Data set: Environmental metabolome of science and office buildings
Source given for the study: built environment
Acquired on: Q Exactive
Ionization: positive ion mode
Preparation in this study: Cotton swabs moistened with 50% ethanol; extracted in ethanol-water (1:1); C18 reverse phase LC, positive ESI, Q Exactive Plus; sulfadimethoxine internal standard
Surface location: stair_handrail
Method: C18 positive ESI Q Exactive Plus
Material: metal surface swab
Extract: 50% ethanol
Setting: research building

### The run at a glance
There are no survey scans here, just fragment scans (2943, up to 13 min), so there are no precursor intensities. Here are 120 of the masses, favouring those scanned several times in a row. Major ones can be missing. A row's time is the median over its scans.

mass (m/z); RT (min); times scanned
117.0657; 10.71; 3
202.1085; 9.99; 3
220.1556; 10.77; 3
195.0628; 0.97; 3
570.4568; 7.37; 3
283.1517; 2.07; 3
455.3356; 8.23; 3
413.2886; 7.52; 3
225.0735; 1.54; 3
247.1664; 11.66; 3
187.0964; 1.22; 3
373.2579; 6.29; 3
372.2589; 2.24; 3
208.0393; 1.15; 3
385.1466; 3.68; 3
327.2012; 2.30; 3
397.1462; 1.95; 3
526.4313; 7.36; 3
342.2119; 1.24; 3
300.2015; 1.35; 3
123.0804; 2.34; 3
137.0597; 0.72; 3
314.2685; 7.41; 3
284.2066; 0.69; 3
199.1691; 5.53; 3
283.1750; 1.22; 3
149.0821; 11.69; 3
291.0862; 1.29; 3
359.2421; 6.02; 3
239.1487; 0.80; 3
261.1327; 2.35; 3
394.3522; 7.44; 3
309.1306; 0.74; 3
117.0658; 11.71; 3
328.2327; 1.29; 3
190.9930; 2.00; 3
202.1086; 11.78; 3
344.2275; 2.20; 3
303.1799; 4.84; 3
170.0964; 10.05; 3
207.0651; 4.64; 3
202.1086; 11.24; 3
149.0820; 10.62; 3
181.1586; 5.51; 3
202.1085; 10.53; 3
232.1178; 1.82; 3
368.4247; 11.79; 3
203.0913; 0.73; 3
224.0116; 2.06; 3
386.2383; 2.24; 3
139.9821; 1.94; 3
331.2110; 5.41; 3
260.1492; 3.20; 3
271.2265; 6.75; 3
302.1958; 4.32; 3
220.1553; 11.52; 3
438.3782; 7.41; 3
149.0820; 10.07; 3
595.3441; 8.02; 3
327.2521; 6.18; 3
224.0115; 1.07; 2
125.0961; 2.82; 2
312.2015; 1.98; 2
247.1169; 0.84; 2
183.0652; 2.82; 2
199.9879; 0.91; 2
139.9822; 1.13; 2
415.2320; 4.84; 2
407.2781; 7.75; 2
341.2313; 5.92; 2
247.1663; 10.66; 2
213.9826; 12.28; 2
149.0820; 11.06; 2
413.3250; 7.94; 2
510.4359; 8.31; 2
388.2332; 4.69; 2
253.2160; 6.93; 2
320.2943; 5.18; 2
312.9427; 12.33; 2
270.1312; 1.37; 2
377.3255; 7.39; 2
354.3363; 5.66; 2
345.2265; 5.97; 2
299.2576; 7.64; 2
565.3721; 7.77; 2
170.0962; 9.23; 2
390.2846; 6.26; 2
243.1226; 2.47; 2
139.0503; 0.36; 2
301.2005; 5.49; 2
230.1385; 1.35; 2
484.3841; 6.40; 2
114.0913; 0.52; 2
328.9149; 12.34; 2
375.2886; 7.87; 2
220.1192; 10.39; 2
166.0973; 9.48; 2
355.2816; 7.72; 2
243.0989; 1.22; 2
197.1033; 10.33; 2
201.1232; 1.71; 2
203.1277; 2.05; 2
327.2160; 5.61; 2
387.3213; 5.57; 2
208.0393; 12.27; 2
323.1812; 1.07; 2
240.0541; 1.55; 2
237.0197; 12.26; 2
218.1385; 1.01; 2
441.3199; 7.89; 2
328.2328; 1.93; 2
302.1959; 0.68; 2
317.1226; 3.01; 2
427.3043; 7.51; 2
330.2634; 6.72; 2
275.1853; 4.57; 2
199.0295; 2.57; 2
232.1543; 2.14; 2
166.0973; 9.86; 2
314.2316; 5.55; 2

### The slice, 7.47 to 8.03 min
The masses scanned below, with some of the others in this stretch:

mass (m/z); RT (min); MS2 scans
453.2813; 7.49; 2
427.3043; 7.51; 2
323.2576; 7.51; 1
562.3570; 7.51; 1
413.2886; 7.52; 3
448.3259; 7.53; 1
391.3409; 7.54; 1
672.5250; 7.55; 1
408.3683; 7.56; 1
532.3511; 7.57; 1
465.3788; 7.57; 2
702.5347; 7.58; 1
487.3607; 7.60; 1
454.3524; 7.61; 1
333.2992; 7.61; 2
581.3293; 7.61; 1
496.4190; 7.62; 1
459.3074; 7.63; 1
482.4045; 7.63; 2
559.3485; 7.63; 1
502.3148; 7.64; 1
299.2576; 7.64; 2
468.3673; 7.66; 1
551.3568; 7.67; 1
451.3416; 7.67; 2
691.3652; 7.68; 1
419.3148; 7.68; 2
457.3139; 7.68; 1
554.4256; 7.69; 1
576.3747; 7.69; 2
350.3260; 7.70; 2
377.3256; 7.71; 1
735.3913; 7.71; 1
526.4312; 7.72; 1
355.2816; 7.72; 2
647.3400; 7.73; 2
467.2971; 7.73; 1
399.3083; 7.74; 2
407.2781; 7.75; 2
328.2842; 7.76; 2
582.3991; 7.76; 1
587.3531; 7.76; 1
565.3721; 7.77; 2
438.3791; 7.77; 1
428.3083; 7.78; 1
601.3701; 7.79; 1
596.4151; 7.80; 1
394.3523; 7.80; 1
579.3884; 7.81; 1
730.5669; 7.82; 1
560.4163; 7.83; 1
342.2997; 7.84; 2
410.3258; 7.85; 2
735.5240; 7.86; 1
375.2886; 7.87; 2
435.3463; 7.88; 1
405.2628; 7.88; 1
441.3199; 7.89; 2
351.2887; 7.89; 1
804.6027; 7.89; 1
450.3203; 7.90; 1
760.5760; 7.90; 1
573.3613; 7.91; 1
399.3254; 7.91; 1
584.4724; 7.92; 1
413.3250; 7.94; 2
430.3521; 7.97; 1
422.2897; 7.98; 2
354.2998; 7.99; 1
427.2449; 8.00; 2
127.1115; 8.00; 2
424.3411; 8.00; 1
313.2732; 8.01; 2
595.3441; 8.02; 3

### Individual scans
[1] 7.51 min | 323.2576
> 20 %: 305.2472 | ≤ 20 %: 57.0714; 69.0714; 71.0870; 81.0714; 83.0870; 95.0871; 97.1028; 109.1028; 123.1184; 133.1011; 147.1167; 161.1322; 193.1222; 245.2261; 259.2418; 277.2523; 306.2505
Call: C20H35O3+; most likely C20H34O3 as [M+H]+. No structure assigned. (p = 0.76).
Assigned peaks:
133.1011: C10H13+
147.1167: C11H15+
161.1322: C12H17+
193.1222: C12H17O2+
245.2261: C18H29+
259.2418: C19H31+
277.2523: C19H33O+
305.2472: C20H33O2+

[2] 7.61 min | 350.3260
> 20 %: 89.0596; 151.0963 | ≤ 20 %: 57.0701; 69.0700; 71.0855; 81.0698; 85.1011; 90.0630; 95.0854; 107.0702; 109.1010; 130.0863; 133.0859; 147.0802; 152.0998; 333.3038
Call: Tentatively 2-[2-(2-tridecoxyethoxy)ethoxy]ethanol, CCCCCCCCCCCCCOCCOCCOCCO or a related isomer (C19H40O4, [M+NH4]+). (p = 0.58). Class: Organooxygen compounds.
Assigned peaks:
57.0701: C4H9+
71.0855: C5H11+
85.1011: C6H13+
107.0702: C4H11O3+
151.0963: C6H15O4+

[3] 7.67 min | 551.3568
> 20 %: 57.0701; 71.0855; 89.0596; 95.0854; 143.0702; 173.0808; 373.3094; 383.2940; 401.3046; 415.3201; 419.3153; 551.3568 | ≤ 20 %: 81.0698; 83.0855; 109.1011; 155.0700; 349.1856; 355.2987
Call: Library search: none. Ranked ion formulas (unconfirmed): C31H51O8+ 0.87. Under C31H51O8+: assigned ions: 419.3153 C26H43O4+, 415.3201 C27H43O3+, 401.3046 C26H41O3+, 383.2940 C26H39O2+, 373.3094 C25H41O2+, 355.2987 C25H39O+, 349.1856 C16H29O8+, 173.0808 C8H13O4+, 155.0700 C8H11O3+, 143.0702 C7H11O3+, 109.1011 C8H13+, 95.0854 C7H11+, 83.0855 C6H11+, 81.0698 C6H9+, 71.0855 C5H11+, 57.0701 C4H9+. Mass differences fit C5H8O4 to 419.3153.

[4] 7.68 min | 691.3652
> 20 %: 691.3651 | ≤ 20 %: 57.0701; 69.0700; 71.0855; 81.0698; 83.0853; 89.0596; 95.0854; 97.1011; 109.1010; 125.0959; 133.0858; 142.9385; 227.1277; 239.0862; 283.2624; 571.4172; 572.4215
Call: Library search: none. No formula scored well. Small ions: 133.0858 C6H13O3+, 125.0959 C8H13O+, 109.1010 C8H13+, 95.0854 C7H11+, 89.0596 C4H9O2+, 81.0698 C6H9+, 71.0855 C5H11+, 57.0701 C4H9+. Often a marker: 89.0596 (polyethylene glycol unit); isomers are possible.

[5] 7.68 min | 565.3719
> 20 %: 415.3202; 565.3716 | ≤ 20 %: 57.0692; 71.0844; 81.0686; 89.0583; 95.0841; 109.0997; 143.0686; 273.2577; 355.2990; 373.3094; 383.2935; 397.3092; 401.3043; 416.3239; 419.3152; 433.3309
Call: Ion formula probably C32H53O8+. This ion alone may not settle the call. (p = 0.78).
Assigned peaks:
57.0692: C4H9+
273.2577: C20H33+
355.2990: C25H39O+
373.3094: C25H41O2+
383.2935: C26H39O2+
397.3092: C27H41O2+
401.3043: C26H41O3+
415.3202: C27H43O3+
419.3152: C26H43O4+
433.3309: C27H45O4+
565.3716: C32H53O8+ precursor

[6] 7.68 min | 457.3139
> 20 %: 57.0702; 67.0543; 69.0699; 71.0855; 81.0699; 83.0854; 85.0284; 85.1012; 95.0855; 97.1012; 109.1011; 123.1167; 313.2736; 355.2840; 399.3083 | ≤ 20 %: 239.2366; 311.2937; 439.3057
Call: Ion formula probably C23H46NaO7+. This ion alone may not settle the call. (p = 0.61).
Assigned peaks:
57.0702: C4H9+
67.0543: C5H7+
69.0699: C5H9+
71.0855: C5H11+
81.0699: C6H9+
83.0854: C6H11+
85.0284: C4H5O2+
85.1012: C6H13+
95.0855: C7H11+
97.1012: C7H13+
109.1011: C8H13+
123.1167: C9H15+
239.2366: C16H31O+
311.2937: C20H39O2+
313.2736: C19H37O3+
355.2840: C21H39O4+
399.3083: C21H44NaO5+

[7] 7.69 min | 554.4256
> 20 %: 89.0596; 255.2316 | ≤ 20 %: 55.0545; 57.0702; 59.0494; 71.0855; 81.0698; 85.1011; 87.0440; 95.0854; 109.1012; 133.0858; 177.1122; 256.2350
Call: Tentatively CCCCCCCCCCCCCC(=O)OCCOCCOCCOCCOCCOCCOCCO or a related isomer (C28H56O9, [M+NH4]+). (p = 0.69). Class: Fatty Acyls.
Assigned peaks:
57.0702: C4H9+
71.0855: C5H11+
85.1011: C6H13+
89.0596: C4H9O2+
133.0858: C6H13O3+
255.2316: C16H31O2+

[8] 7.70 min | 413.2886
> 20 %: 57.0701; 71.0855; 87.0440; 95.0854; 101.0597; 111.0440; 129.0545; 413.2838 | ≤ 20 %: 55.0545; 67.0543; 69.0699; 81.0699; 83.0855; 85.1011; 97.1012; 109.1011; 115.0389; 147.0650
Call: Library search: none. Ranked ion formulas (unconfirmed): C23H41O6+ 0.80. The first would be C23H40O6 as [M+H]+. Under C23H41O6+: fragments: 147.0650 C6H11O4+, 129.0545 C6H9O3+, 115.0389 C5H7O3+, 111.0440 C6H7O2+, 109.1011 C8H13+, 101.0597 C5H9O2+, 97.1012 C7H13+, 95.0854 C7H11+, 87.0440 C4H7O2+, 85.1011 C6H13+, 83.0855 C6H11+, 81.0699 C6H9+, 71.0855 C5H11+, 69.0699 C5H9+, 67.0543 C5H7+, 57.0701 C4H9+, 55.0545 C4H7+.

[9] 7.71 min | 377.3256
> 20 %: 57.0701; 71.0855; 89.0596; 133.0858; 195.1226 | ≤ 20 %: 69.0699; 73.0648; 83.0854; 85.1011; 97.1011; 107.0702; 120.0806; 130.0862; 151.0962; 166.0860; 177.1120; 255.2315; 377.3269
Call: Tentatively 2-[2-[2-(2-tridecoxyethoxy)ethoxy]ethoxy]ethanol, CCCCCCCCCCCCCOCCOCCOCCOCCO or a related isomer (C21H44O5, [M+H]+). (p = 0.58). Class: Organooxygen compounds.
Assigned peaks:
57.0701: C4H9+
71.0855: C5H11+
85.1011: C6H13+
107.0702: C4H11O3+
151.0962: C6H15O4+
195.1226: C8H19O5+
377.3269: C21H45O5+ precursor

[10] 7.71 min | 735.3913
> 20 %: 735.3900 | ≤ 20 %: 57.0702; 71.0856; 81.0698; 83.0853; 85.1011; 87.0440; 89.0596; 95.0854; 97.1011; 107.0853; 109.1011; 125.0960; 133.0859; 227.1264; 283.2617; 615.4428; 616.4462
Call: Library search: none. No formula scored well. Small ions: 133.0859 C6H13O3+, 97.1011 C7H13+, 95.0854 C7H11+, 89.0596 C4H9O2+, 87.0440 C4H7O2+, 81.0698 C6H9+, 71.0856 C5H11+, 57.0702 C4H9+. Often a marker: 89.0596 (polyethylene glycol unit); isomers are possible.

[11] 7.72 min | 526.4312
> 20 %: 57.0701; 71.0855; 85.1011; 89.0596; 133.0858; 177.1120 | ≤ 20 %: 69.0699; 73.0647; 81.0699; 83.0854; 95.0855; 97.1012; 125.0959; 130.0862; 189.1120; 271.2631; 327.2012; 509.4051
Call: Tentatively CCCCCCCCCCCCCOCCOCCOCCOCCOCCOCCOCCO or a related isomer (C27H56O8, [M+NH4]+). (p = 0.66). Class: Organooxygen compounds.
Assigned peaks:
57.0701: C4H9+
69.0699: C5H9+
71.0855: C5H11+
73.0647: C4H9O+
81.0699: C6H9+
83.0854: C6H11+
85.1011: C6H13+
95.0855: C7H11+
97.1012: C7H13+
125.0959: C8H13O+
189.1120: C9H17O4+
271.2631: C17H35O2+
327.2012: C14H31O8+
509.4051: C27H57O8+

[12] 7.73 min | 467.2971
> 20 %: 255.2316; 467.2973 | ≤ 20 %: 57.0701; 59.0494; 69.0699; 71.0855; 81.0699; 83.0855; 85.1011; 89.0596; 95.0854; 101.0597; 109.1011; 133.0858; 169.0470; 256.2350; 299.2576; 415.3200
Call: C24H44NaO7+; most likely C24H44O7 as [M+Na]+. No structure assigned. (p = 0.76).
Assigned peaks:
57.0701: C4H9+
59.0494: C3H7O+
69.0699: C5H9+
71.0855: C5H11+
81.0699: C6H9+
83.0855: C6H11+
85.1011: C6H13+
95.0854: C7H11+
101.0597: C5H9O2+
109.1011: C8H13+
169.0470: C6H10NaO4+
255.2316: C16H31O2+
299.2576: C18H35O3+
467.2973: C24H44NaO7+ precursor

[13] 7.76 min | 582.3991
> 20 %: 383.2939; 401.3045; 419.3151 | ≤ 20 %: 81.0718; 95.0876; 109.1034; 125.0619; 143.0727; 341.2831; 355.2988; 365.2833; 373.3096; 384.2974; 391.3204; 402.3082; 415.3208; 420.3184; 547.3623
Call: C32H56NO8+; most likely C32H52O8 as [M+NH4]+. No structure assigned. (p = 0.85).
Assigned peaks:
341.2831: C24H37O+
355.2988: C25H39O+
373.3096: C25H41O2+
391.3204: C25H43O3+
401.3045: C26H41O3+
415.3208: C27H43O3+
419.3151: C26H43O4+
547.3623: C32H51O7+

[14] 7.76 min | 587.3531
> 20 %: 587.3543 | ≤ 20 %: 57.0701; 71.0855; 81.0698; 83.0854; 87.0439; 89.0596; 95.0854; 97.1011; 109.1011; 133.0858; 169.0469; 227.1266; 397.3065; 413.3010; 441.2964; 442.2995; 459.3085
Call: Elutes with scan 13, and together they fit one molecule, C32H52O8, as [M+NH4]+ there and [M+Na]+ here. That would make the ion C32H52NaO8+.
Assigned peaks:
57.0701: C4H9+
71.0855: C5H11+
81.0698: C6H9+
83.0854: C6H11+
87.0439: C4H7O2+
95.0854: C7H11+
97.1011: C7H13+
109.1011: C8H13+
169.0469: C6H10NaO4+
227.1266: C12H19O4+
397.3065: C25H42NaO2+
413.3010: C25H42NaO3+
441.2964: C26H42NaO4+
587.3543: C32H52NaO8+ precursor

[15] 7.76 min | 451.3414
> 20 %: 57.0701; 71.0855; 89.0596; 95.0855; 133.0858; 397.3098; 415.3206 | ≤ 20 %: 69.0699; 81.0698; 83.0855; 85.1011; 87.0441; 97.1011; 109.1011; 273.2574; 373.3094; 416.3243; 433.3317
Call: C27H47O5+; most likely C27H46O5 as [M+H]+. No structure assigned. (p = 0.79).
Assigned peaks:
57.0701: C4H9+
69.0699: C5H9+
71.0855: C5H11+
81.0698: C6H9+
83.0855: C6H11+
85.1011: C6H13+
87.0441: C4H7O2+
95.0855: C7H11+
97.1011: C7H13+
109.1011: C8H13+
273.2574: C20H33+
373.3094: C25H41O2+
397.3098: C27H41O2+
415.3206: C27H43O3+
433.3317: C27H45O4+

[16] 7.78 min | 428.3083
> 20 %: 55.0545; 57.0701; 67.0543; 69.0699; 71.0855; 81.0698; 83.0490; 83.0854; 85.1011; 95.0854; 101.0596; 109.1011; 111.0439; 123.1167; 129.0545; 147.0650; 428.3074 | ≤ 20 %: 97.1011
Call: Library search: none. No formula scored well. Small ions: 147.0650 C6H11O4+, 129.0545 C6H9O3+, 123.1167 C9H15+, 111.0439 C6H7O2+, 109.1011 C8H13+, 101.0596 C5H9O2+, 97.1011 C7H13+, 95.0854 C7H11+, 85.1011 C6H13+, 83.0854 C6H11+, 83.0490 C5H7O+, 81.0698 C6H9+, 71.0855 C5H11+, 69.0699 C5H9+, 67.0543 C5H7+, 57.0701 C4H9+, 55.0545 C4H7+.

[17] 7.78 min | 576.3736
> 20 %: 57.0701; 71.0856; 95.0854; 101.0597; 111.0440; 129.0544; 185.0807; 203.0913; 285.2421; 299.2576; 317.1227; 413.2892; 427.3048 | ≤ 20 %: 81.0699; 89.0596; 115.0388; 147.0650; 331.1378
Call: Ion formula probably C29H54NO10+.
Assigned peaks:
57.0701: C4H9+
71.0856: C5H11+
81.0699: C6H9+
89.0596: C4H9O2+
95.0854: C7H11+
101.0597: C5H9O2+
111.0440: C6H7O2+
115.0388: C5H7O3+
129.0544: C6H9O3+
147.0650: C6H11O4+
185.0807: C9H13O4+
203.0913: C9H15O5+
285.2421: C17H33O3+
299.2576: C18H35O3+
317.1227: C14H21O8+
331.1378: C15H23O8+
413.2892: C23H41O6+
427.3048: C24H43O6+

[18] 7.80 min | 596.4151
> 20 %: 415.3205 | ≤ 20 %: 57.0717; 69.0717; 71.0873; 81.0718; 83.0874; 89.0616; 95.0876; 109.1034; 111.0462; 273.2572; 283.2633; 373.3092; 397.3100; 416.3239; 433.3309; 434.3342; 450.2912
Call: C33H58NO8+; most likely C33H54O8 as [M+NH4]+. No structure assigned. (p = 0.78).
Assigned peaks:
415.3205: C27H43O3+
433.3309: C27H45O4+

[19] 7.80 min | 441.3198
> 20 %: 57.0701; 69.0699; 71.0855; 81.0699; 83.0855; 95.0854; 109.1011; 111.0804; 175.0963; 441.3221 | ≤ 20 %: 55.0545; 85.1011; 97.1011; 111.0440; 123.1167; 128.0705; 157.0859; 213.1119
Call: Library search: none. No formula scored well. Small ions: 157.0859 C8H13O3+, 128.0705 C6H10NO2+, 123.1167 C9H15+, 111.0804 C7H11O+, 111.0440 C6H7O2+, 109.1011 C8H13+, 97.1011 C7H13+, 95.0854 C7H11+, 85.1011 C6H13+, 83.0855 C6H11+, 81.0699 C6H9+, 71.0855 C5H11+, 69.0699 C5H9+, 57.0701 C4H9+, 55.0545 C4H7+.

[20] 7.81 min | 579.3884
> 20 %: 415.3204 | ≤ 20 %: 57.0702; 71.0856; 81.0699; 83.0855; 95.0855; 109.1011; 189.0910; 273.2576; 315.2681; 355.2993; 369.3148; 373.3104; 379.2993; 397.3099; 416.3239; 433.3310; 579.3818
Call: Elutes with scan 18, and together they fit one molecule, C33H54O8, as [M+NH4]+ there and [M+H]+ here. The ion is then C33H55O8+.
Assigned peaks:
95.0855: C7H11+
273.2576: C20H33+
373.3104: C25H41O2+
397.3099: C27H41O2+
415.3204: C27H43O3+
433.3310: C27H45O4+
579.3818: C33H55O8+ precursor

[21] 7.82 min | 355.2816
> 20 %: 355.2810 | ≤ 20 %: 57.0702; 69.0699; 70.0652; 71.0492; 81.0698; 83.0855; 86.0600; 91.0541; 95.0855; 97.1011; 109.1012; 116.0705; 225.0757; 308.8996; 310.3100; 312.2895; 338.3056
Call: This mass peaks at the same time as that of scan 2, and together they fit one molecule, C19H40O4, as [M+NH4]+ there and [M+Na]+ here. Without that clue: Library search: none. No formula scored well. Small ions: 116.0705 C5H10NO2+, 109.1012 C8H13+, 97.1011 C7H13+, 95.0855 C7H11+, 91.0541 C7H7+, 86.0600 C4H8NO+, 83.0855 C6H11+, 81.0698 C6H9+, 71.0492 C4H7O+, 70.0652 C4H8N+, 69.0699 C5H9+, 57.0702 C4H9+. Often a marker: 91.0541 (benzyl or tropylium), 70.0652 (proline immonium); isomers are possible.

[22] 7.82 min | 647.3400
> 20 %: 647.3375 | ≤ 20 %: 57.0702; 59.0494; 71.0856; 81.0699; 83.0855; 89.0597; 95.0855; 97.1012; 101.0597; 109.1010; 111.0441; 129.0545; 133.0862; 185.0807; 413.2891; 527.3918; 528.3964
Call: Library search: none. No formula scored well. Small ions: 133.0862 C6H13O3+, 129.0545 C6H9O3+, 111.0441 C6H7O2+, 109.1010 C8H13+, 101.0597 C5H9O2+, 97.1012 C7H13+, 95.0855 C7H11+, 89.0597 C4H9O2+, 83.0855 C6H11+, 81.0699 C6H9+, 71.0856 C5H11+, 59.0494 C3H7O+, 57.0702 C4H9+. Often a marker: 89.0597 (polyethylene glycol unit); isomers are possible.

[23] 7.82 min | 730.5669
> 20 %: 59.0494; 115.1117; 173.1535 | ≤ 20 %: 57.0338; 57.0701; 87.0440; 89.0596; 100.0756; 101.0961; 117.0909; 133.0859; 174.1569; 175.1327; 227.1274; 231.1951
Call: C37H80NO12+; most likely C37H76O12 as [M+NH4]+. No structure assigned. (p = 0.87). Class: Organooxygen compounds.
Chance of each structure for C37H76O12 [M+NH4]+:
0.35 CCCCOCC(C)OCC(C)OCC(C)OCC(C)OCC(C)OCC(C)OCC(C)OCC(C)OCC(C)OCC(C)OCC(C)O
0.20 CCCCOC(C)COC(C)COC(C)COC(C)COC(C)COC(C)COC(C)COC(C)COC(C)COC(C)COC(C)CO
0.03 CCCCOCCCOCCCOCCCOCCCOCCCOCCCOCCCOCCCOCCCOCCCOCCCO
0.42 something else
Assigned peaks:
57.0701: C4H9+
59.0494: C3H7O+
87.0440: C4H7O2+
89.0596: C4H9O2+
115.1117: C7H15O+
117.0909: C6H13O2+
173.1535: C10H21O2+
231.1951: C13H27O3+

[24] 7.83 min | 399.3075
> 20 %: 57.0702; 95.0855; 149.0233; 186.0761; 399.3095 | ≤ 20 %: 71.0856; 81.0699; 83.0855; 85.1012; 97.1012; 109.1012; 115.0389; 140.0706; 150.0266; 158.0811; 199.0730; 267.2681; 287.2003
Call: Comes out with scan 9, and together they fit one molecule, C21H44O5, as [M+H]+ there and [M+Na]+ here. The ion is then C21H44NaO5+.
Assigned peaks:
57.0702: C4H9+
71.0856: C5H11+
81.0699: C6H9+
83.0855: C6H11+
85.1012: C6H13+
95.0855: C7H11+
97.1012: C7H13+
109.1012: C8H13+
115.0389: C5H7O3+
267.2681: C18H35O+
399.3095: C21H44NaO5+ precursor

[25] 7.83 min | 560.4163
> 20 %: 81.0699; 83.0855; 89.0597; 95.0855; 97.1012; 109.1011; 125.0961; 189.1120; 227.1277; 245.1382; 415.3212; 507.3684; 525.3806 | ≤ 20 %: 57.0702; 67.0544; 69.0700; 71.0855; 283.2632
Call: Ion formula probably C30H58NO8+.
Assigned peaks:
57.0702: C4H9+
67.0544: C5H7+
69.0700: C5H9+
71.0855: C5H11+
81.0699: C6H9+
83.0855: C6H11+
95.0855: C7H11+
97.1012: C7H13+
109.1011: C8H13+
125.0961: C8H13O+
189.1120: C9H17O4+
227.1277: C12H19O4+
245.1382: C12H21O5+
283.2632: C18H35O2+
415.3212: C27H43O3+
507.3684: C30H51O6+

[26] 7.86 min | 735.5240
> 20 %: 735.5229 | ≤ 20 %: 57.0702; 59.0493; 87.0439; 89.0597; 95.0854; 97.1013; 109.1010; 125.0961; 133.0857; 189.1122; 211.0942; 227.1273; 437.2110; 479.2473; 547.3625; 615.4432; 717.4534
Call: Appears at about the same time as scan 23, and together they fit one molecule, C37H76O12, as [M+NH4]+ there and [M+Na]+ here. So this ion is probably C37H76NaO12+.
Chance of each structure for C37H76O12 [M+Na]+:
0.16 CCCCCCCCCCCCCCCOCCOCCOCCOCCOCCOCCOCCOCCOCCOCCOCCO
0.84 something else
Assigned peaks:
57.0702: C4H9+
59.0493: C3H7O+
87.0439: C4H7O2+
89.0597: C4H9O2+
95.0854: C7H11+
97.1013: C7H13+
109.1010: C8H13+
125.0961: C8H13O+
133.0857: C6H13O3+
189.1122: C9H17O4+
227.1273: C12H19O4+
479.2473: C20H40NaO11+
615.4432: C32H64NaO9+
735.5229: C37H76NaO12+ precursor

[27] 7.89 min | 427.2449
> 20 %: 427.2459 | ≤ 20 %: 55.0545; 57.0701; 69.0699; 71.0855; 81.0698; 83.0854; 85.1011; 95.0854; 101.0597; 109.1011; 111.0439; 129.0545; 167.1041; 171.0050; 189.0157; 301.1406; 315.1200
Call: C24H36NaO5+; most likely C24H36O5 as [M+Na]+. No structure assigned. This scan alone may not settle the call. (p = 0.87).
Chance of each structure for C24H36O5 [M+Na]+:
0.11 2-O-octanoyl 1-O-octyl benzene-1,2-dicarboxylate, CCCCCCCCOC(=O)c1ccccc1C(=O)OC(=O)CCCCCCC
0.89 something else
Assigned peaks:
55.0545: C4H7+
57.0701: C4H9+
69.0699: C5H9+
71.0855: C5H11+
81.0698: C6H9+
83.0854: C6H11+
85.1011: C6H13+
95.0854: C7H11+
101.0597: C5H9O2+
109.1011: C8H13+
111.0439: C6H7O2+
129.0545: C6H9O3+
167.1041: C8H16NaO2+
189.0157: C8H6NaO4+
301.1406: C16H22NaO4+
315.1200: C16H20NaO5+
427.2459: C24H36NaO5+ precursor

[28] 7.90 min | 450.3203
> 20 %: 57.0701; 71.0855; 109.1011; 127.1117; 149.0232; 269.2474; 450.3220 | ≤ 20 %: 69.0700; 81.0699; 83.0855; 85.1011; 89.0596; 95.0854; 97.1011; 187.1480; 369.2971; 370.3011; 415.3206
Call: C26H44NO5+; most likely C26H40O5 as [M+NH4]+. No structure assigned. (p = 0.76).
Assigned peaks:
57.0701: C4H9+
69.0700: C5H9+
71.0855: C5H11+
81.0699: C6H9+
83.0855: C6H11+
85.1011: C6H13+
95.0854: C7H11+
97.1011: C7H13+
109.1011: C8H13+
127.1117: C8H15O+
149.0232: C8H5O3+
187.1480: C14H19+
269.2474: C17H33O2+
450.3220: C26H44NO5+ precursor

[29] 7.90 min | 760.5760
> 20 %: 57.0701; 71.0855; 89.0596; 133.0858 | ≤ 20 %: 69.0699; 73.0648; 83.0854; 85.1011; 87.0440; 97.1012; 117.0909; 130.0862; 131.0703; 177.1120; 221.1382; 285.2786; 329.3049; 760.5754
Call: Tentatively CCCCCCCCCCCCCCOCCOCCOCCOCCOCCOCCOCCOCCOCCOCCOCCOCCO or a related isomer (C38H78O13, [M+NH4]+). (p = 0.53). Class: Organooxygen compounds.
Assigned peaks:
57.0701: C4H9+
71.0855: C5H11+
73.0648: C4H9O+
83.0854: C6H11+
85.1011: C6H13+
87.0440: C4H7O2+
89.0596: C4H9O2+
97.1012: C7H13+
117.0909: C6H13O2+
133.0858: C6H13O3+
177.1120: C8H17O4+
285.2786: C18H37O2+
760.5754: C38H82NO13+ precursor

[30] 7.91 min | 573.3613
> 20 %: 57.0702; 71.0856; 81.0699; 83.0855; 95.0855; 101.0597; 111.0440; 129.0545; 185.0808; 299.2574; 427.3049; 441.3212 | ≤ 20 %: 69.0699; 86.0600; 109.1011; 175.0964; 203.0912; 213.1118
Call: Ion formula probably C30H53O10+. This scan alone may not settle the call. (p = 0.69).
Assigned peaks:
57.0702: C4H9+
69.0699: C5H9+
71.0856: C5H11+
81.0699: C6H9+
83.0855: C6H11+
95.0855: C7H11+
101.0597: C5H9O2+
109.1011: C8H13+
111.0440: C6H7O2+
129.0545: C6H9O3+
175.0964: C8H15O4+
185.0808: C9H13O4+
203.0912: C9H15O5+
213.1118: C11H17O4+
299.2574: C18H35O3+
427.3049: C24H43O6+
441.3212: C25H45O6+

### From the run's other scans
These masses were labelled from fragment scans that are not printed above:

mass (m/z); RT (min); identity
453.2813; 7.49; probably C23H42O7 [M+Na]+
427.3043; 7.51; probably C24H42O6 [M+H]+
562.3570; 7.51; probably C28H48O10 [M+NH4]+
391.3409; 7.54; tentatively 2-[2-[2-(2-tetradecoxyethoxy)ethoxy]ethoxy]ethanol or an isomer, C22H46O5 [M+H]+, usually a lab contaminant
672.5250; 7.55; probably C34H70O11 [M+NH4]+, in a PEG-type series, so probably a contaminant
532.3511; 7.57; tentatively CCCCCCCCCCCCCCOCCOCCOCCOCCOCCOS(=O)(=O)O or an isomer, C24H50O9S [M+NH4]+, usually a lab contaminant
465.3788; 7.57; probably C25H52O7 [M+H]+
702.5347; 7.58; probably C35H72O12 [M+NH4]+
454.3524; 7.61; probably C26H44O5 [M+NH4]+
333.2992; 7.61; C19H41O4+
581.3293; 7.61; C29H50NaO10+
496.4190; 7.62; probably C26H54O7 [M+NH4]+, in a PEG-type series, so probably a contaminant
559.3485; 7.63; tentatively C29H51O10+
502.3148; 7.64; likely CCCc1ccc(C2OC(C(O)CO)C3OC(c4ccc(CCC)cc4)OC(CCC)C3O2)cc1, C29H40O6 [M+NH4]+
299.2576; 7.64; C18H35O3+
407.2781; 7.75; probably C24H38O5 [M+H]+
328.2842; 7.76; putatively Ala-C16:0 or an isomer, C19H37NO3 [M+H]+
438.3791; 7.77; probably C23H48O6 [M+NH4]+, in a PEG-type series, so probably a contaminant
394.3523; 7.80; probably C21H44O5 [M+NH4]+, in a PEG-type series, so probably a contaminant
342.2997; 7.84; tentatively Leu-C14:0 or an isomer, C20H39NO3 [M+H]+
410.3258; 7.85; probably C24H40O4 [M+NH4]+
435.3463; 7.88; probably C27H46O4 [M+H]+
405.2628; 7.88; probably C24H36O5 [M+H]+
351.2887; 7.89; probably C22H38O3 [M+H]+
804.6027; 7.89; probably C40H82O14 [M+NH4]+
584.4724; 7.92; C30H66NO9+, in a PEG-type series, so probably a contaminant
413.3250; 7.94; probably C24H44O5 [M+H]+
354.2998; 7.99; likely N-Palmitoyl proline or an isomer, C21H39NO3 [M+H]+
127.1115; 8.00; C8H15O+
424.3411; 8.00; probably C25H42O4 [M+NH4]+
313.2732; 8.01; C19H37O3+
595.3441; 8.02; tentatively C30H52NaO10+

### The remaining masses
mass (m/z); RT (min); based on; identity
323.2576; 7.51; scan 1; probably C20H34O3 [M+H]+
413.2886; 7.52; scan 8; unlabelled
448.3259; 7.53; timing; probably [M+NH4]+ of the molecule that gives 453.2813 (C23H42O7)
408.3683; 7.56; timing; probably [M+NH4]+ of the molecule that gives 391.3409 (C22H46O5), usually a lab contaminant
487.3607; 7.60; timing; probably [M+Na]+ of the molecule that gives 465.3788 (C25H52O7)
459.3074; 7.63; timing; probably [M+Na]+ of the molecule that gives 454.3524 (C26H44O5)
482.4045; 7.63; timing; probably [M+NH4]+ of the molecule that gives 465.3788 (C25H52O7)
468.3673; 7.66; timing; probably [M+NH4]+ of the molecule that gives 451.3416 (C27H46O5)
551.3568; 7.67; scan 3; unlabelled
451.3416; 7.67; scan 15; probably C27H46O5 [M+H]+
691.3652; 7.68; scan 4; unlabelled
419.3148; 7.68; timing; probably [M+H-H2O]+ of the molecule that gives 454.3524 (C26H44O5)
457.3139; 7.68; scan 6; tentatively C23H46NaO7+
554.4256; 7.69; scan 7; tentatively CCCCCCCCCCCCCC(=O)OCCOCCOCCOCCOCCOCCOCCO or an isomer, C28H56O9 [M+NH4]+, usually a lab contaminant
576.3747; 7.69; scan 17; tentatively C29H54NO10+
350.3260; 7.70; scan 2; tentatively 2-[2-(2-tridecoxyethoxy)ethoxy]ethanol or an isomer, C19H40O4 [M+NH4]+, usually a lab contaminant
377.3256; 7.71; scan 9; tentatively 2-[2-[2-(2-tridecoxyethoxy)ethoxy]ethoxy]ethanol or an isomer, C21H44O5 [M+H]+, usually a lab contaminant
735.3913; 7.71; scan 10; unlabelled
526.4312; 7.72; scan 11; tentatively CCCCCCCCCCCCCOCCOCCOCCOCCOCCOCCOCCO or an isomer, C27H56O8 [M+NH4]+, usually a lab contaminant
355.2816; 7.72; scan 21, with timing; probably [M+Na]+ of the molecule that gives 350.3260 (tentatively 2-[2-(2-tridecoxyethoxy)ethoxy]ethanol or an isomer), usually a lab contaminant
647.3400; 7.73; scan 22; unlabelled
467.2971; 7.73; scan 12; probably C24H44O7 [M+Na]+
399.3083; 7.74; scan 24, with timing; probably [M+Na]+ of the molecule that gives 377.3256 (C21H44O5), usually a lab contaminant
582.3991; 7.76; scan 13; probably C32H52O8 [M+NH4]+
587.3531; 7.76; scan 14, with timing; probably [M+Na]+ of the molecule that gives 582.3991 (C32H52O8)
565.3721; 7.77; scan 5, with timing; probably [M+H]+ of the molecule that gives 582.3991 (C32H52O8)
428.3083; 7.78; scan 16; unlabelled
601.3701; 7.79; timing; probably [M+Na]+ of the molecule that gives 579.3884 (C33H54O8)
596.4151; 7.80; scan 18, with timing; probably [M+NH4]+ of the molecule that gives 579.3884 (C33H54O8)
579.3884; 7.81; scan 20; probably C33H54O8 [M+H]+
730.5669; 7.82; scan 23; probably C37H76O12 [M+NH4]+
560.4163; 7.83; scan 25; tentatively C30H58NO8+
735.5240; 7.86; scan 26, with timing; probably [M+Na]+ of the molecule that gives 730.5669 (C37H76O12)
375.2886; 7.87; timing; probably [M+H-H2O]+ of the molecule that gives 410.3258 (C24H40O4)
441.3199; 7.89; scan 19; unlabelled
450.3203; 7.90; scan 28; probably C26H40O5 [M+NH4]+
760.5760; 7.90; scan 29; tentatively CCCCCCCCCCCCCCOCCOCCOCCOCCOCCOCCOCCOCCOCCOCCOCCOCCO or an isomer, C38H78O13 [M+NH4]+, usually a lab contaminant
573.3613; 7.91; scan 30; tentatively C30H53O10+
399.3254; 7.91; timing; probably [M+H-2H2O]+ of the molecule that gives 435.3463 (C27H46O4)
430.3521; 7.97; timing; probably [M+NH4]+ of the molecule that gives 413.3250 (C24H44O5)
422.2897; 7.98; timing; probably [M+NH4]+ of the molecule that gives 427.2449 (C24H36O5)
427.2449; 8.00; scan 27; probably C24H36O5 [M+Na]+

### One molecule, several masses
- At 7.49 min, 2 masses probably come from one molecule, C23H42O7: 453.2813 [M+Na]+ and 448.3259 [M+NH4]+.
- At 7.54 min, 2 masses probably come from one molecule, tentatively 2-[2-[2-(2-tetradecoxyethoxy)ethoxy]ethoxy]ethanol or an isomer (C22H46O5), usually a lab contaminant: 391.3409 [M+H]+ and 408.3683 [M+NH4]+.
- At 7.57 min, 3 masses probably come from one molecule, C25H52O7: 465.3788 [M+H]+, 487.3607 [M+Na]+ and 482.4045 [M+NH4]+.
- At 7.61 min, 3 masses probably come from one molecule, C26H44O5: 454.3524 [M+NH4]+, 459.3074 [M+Na]+ and 419.3148 [M+H-H2O]+.
- At 7.67 min, 2 masses probably come from one molecule, C27H46O5: 451.3416 [M+H]+ and 468.3673 [M+NH4]+.
- At 7.70 min, 2 masses probably come from one molecule, tentatively 2-[2-(2-tridecoxyethoxy)ethoxy]ethanol or an isomer (C19H40O4), usually a lab contaminant: 350.3260 [M+NH4]+ and 355.2816 [M+Na]+.
- At 7.71 min, 2 masses probably come from one molecule, tentatively 2-[2-[2-(2-tridecoxyethoxy)ethoxy]ethoxy]ethanol or an isomer (C21H44O5), usually a lab contaminant: 377.3256 [M+H]+ and 399.3083 [M+Na]+.
- At 7.76 min, 3 masses probably come from one molecule, C32H52O8: 582.3991 [M+NH4]+, 565.3721 [M+H]+ and 587.3531 [M+Na]+.
- At 7.81 min, 3 masses probably come from one molecule, C33H54O8: 579.3884 [M+H]+, 601.3701 [M+Na]+ and 596.4151 [M+NH4]+.
- At 7.82 min, 2 masses probably come from one molecule, C37H76O12: 730.5669 [M+NH4]+ and 735.5240 [M+Na]+.
- At 7.85 min, 2 masses probably come from one molecule, C24H40O4: 410.3258 [M+NH4]+ and 375.2886 [M+H-H2O]+.
- At 7.88 min, 2 masses probably come from one molecule, C27H46O4: 435.3463 [M+H]+ and 399.3254 [M+H-2H2O]+.
- At 7.94 min, 2 masses probably come from one molecule, C24H44O5: 413.3250 [M+H]+ and 430.3521 [M+NH4]+.
- At 8.00 min, 2 masses probably come from one molecule, C24H36O5: 427.2449 [M+Na]+ and 422.2897 [M+NH4]+.